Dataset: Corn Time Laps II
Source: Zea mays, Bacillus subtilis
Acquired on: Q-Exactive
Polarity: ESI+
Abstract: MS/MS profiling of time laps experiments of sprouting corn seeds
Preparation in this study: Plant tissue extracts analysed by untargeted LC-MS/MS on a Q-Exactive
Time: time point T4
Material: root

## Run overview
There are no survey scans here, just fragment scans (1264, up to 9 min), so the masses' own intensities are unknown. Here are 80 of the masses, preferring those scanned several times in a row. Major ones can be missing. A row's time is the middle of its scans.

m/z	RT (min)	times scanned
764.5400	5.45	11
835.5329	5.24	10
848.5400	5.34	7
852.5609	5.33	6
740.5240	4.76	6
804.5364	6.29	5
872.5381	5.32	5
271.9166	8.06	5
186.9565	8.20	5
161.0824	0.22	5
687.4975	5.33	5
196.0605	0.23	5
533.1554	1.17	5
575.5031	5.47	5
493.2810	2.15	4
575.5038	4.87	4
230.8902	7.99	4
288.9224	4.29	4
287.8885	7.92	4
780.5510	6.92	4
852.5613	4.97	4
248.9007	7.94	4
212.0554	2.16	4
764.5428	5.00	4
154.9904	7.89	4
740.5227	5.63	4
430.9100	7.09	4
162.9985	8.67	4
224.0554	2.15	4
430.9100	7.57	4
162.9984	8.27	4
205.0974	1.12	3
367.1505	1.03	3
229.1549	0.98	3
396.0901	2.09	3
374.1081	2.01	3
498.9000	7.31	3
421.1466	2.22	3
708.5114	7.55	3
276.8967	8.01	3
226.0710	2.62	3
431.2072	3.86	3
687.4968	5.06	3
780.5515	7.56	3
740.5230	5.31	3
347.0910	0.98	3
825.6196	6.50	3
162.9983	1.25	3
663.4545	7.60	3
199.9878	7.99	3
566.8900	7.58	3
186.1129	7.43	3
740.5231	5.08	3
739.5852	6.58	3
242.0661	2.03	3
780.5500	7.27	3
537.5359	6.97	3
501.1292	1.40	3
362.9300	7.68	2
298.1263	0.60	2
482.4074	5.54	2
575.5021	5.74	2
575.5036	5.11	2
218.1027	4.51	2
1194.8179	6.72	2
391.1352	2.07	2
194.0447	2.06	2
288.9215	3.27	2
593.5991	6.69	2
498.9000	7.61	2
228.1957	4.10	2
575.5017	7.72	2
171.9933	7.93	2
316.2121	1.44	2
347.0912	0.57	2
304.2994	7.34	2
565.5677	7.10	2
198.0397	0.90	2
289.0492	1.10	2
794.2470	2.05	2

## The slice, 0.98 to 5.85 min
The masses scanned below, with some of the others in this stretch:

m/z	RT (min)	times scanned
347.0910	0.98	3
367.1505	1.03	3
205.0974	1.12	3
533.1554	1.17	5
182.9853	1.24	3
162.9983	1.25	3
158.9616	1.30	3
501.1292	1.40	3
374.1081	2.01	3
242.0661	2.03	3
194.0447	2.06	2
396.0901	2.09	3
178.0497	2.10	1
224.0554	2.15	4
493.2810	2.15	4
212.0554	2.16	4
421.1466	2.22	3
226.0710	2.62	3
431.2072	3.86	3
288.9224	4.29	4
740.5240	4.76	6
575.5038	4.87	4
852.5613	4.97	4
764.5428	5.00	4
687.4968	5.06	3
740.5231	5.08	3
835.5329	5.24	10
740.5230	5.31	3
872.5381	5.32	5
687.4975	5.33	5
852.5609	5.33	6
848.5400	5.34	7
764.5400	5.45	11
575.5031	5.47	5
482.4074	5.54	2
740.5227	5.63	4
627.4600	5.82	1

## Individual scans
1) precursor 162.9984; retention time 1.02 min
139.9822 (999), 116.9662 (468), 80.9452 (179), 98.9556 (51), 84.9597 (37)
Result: Reads as inorganic or metal-containing ion.

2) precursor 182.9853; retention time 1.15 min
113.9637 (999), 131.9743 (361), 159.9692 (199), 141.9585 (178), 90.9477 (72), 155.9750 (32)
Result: Reads as inorganic or metal-containing ion.

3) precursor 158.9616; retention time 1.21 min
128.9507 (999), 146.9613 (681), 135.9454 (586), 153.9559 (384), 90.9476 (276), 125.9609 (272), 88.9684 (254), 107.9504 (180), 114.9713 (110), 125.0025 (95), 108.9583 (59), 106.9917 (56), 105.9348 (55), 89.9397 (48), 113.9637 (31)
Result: Reads as salt cluster ion.

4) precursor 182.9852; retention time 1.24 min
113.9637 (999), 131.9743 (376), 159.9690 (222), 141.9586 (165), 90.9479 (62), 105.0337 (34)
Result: Reads as inorganic or metal-containing ion.

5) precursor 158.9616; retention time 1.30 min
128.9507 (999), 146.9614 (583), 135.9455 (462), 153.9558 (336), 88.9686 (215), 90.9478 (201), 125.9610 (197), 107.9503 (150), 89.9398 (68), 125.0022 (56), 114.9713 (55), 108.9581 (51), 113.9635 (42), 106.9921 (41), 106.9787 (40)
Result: Reads as salt cluster ion.

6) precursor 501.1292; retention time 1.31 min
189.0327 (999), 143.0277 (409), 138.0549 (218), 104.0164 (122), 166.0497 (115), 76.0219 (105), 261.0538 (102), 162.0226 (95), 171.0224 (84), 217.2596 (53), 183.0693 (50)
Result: Ion formula probably C19H25N4O10S+.
Fragment ions: 166.0497 C8H8NO3+; 162.0226 C5H8NO3S+; 143.0277 C5H7N2OS+; 138.0549 C7H8NO2+; 104.0164 C3H6NOS+; 76.0219 C2H6NS+

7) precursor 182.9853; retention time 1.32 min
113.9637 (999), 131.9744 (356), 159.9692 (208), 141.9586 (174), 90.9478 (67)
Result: Reads as inorganic or metal-containing ion.

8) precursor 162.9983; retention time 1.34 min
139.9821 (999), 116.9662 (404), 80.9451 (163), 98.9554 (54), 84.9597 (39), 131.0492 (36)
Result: Reads as inorganic or metal-containing ion.

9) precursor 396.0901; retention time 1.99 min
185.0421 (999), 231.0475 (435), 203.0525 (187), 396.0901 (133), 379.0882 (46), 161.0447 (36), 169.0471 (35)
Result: [M+Na]+ of C15H19NO10; probably DIMBOA + O-Hex, COc1ccc2c(c1)OC(OC1OC(CO)C(O)C(O)C1O)C(=O)N2O or a near isomer.
Fragment ions: 396.0901 C15H19NNaO10+ (precursor); 231.0475 C7H12NaO7+; 203.0525 C6H12NaO6+; 185.0421 C6H10NaO5+

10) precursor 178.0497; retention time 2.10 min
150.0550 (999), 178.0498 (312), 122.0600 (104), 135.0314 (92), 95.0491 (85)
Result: Likely formula C9H7NO3 ([M+H]+, ion C9H8NO3+).
Structure candidates for C9H7NO3 [M+H]+, most likely first: 5-Methoxyisatin, COc1ccc2c(c1)C(=O)C(=O)N2: 0.18; other: 0.82
Fragment ions: 178.0498 C9H8NO3+ (precursor); 150.0550 C8H8NO2+; 122.0600 C7H8NO+; 95.0491 C6H7O+

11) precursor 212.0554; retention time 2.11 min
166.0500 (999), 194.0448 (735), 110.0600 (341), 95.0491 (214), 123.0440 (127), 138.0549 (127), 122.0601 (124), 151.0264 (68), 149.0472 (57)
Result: Composition C9H10NO5+; not identified further. Class: Benzoxazines.
Fragment ions: 194.0448 C9H8NO4+; 166.0500 C8H8NO3+; 138.0549 C7H8NO2+; 123.0440 C7H7O2+; 122.0601 C7H8NO+; 110.0600 C6H8NO+; 95.0491 C6H7O+

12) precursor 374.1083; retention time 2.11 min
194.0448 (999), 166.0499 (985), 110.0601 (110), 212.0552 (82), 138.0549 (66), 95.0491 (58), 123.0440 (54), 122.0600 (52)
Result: Comes out with scan 9, and the two masses fit one molecule, C15H19NO10, as [M+Na]+ there and [M+H]+ here. Formula C15H19NO10, ion [M+H]+. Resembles DIMBOA + O-Hex (COc1ccc2c(c1)OC(OC1OC(CO)C(O)C(O)C1O)C(=O)N2O) but not peak for peak; possibly an isomer. Class: Organic oxygen compounds / Organooxygen compounds.
Fragment ions: 212.0552 C9H10NO5+; 194.0448 C9H8NO4+; 166.0499 C8H8NO3+; 138.0549 C7H8NO2+; 122.0600 C7H8NO+; 110.0601 C6H8NO+; 95.0491 C6H7O+

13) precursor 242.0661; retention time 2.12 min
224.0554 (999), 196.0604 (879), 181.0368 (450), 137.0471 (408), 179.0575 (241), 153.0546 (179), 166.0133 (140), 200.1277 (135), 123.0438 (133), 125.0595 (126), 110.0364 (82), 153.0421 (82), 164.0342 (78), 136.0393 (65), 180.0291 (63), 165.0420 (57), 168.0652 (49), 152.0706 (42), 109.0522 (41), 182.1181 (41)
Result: Composition C10H12NO6+; not identified further.
Fragment ions: 224.0554 C10H10NO5+; 196.0604 C9H10NO4+; 181.0368 C8H7NO4+•; 180.0291 C8H6NO4+; 179.0575 C9H9NO3+•; 168.0652 C8H10NO3+; 166.0133 C7H4NO4+; 164.0342 C8H6NO3+; 153.0546 C8H9O3+; 152.0706 C8H10NO2+; 137.0471 C7H7NO2+•; 136.0393 C7H6NO2+; 125.0595 C7H9O2+; 123.0438 C7H7O2+

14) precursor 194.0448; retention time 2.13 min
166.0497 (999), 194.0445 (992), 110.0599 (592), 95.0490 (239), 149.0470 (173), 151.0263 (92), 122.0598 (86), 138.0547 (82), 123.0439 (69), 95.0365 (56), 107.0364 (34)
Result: Composition C9H8NO4+; not identified further.
Fragment ions: 194.0445 C9H8NO4+ (precursor); 166.0497 C8H8NO3+; 149.0470 C8H7NO2+•; 138.0547 C7H8NO2+; 123.0439 C7H7O2+; 122.0598 C7H8NO+; 110.0599 C6H8NO+; 95.0490 C6H7O+

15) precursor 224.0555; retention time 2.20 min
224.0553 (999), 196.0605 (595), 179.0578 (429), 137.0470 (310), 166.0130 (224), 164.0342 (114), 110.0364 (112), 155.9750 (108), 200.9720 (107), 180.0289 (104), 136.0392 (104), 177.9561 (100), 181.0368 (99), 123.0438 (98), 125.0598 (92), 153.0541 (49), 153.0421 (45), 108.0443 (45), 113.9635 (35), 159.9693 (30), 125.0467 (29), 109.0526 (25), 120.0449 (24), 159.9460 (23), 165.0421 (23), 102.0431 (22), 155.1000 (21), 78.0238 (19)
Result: Composition C10H10NO5+; not identified further. Possibly formed in the source.
Fragment ions: 224.0553 C10H10NO5+ (precursor); 196.0605 C9H10NO4+; 181.0368 C8H7NO4+•; 180.0289 C8H6NO4+; 179.0578 C9H9NO3+•; 166.0130 C7H4NO4+; 164.0342 C8H6NO3+; 153.0541 C8H9O3+; 137.0470 C7H7NO2+•; 136.0392 C7H6NO2+; 125.0598 C7H9O2+; 123.0438 C7H7O2+; 110.0364 C6H6O2+•; 108.0443 C6H6NO+

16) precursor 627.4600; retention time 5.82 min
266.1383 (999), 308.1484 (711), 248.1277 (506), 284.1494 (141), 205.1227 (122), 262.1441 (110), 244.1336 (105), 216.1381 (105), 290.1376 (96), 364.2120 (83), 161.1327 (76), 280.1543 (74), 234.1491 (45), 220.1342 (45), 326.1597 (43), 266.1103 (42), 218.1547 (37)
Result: Ion formula probably C37H64NaO6+. This ion alone may not settle the call. Some main peaks are unassigned, so the spectrum may be mixed.

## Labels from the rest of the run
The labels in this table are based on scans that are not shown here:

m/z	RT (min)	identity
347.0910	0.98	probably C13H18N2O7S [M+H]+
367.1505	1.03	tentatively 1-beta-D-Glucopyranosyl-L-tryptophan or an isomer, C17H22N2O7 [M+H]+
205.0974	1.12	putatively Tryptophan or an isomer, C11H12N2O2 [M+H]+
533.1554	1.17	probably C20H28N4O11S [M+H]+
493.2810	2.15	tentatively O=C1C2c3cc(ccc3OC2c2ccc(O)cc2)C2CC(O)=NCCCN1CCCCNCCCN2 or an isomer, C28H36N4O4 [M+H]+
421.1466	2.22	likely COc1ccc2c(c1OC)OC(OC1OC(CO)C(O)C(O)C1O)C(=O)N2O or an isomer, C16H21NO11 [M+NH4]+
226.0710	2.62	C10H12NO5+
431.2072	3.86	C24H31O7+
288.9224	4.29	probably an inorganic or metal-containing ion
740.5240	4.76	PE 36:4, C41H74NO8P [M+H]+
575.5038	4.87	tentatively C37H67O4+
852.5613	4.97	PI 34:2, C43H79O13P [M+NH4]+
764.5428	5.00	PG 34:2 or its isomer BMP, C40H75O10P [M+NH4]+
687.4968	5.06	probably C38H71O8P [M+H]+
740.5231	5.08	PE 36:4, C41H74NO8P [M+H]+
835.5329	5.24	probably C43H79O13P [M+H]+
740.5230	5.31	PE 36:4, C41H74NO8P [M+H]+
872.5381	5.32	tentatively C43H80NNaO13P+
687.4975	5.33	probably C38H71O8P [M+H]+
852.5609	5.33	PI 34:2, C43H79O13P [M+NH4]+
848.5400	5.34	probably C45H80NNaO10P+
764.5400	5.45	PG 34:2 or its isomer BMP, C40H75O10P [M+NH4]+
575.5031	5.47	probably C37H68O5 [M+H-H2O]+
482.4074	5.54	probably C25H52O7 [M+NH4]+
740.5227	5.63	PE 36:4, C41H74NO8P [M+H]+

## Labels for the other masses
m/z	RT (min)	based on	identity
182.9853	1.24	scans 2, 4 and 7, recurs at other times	probably an inorganic or metal-containing ion (perhaps background, or a peak's tail)
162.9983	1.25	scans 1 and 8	probably an inorganic or metal-containing ion
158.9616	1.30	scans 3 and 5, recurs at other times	probably a salt cluster ion (perhaps background, or a peak's tail)
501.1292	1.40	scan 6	tentatively C19H25N4O10S+
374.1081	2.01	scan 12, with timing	probably [M+H]+ of the molecule that gives 396.0901 (likely DIMBOA + O-Hex or an isomer)
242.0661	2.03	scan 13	C10H12NO6+
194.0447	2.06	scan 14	C9H8NO4+
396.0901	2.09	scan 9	likely DIMBOA + O-Hex or an isomer, C15H19NO10 [M+Na]+
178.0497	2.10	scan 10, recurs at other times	probably C9H7NO3 [M+H]+ (perhaps background, or a peak's tail)
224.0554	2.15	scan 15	C10H10NO5+
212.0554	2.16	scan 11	C9H10NO5+
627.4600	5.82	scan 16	tentatively C37H64NaO6+ (the spectrum may be mixed)

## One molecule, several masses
- At 2.09 min, 2 masses probably come from one molecule, likely DIMBOA + O-Hex or an isomer (C15H19NO10): 396.0901 [M+Na]+ and 374.1081 [M+H]+.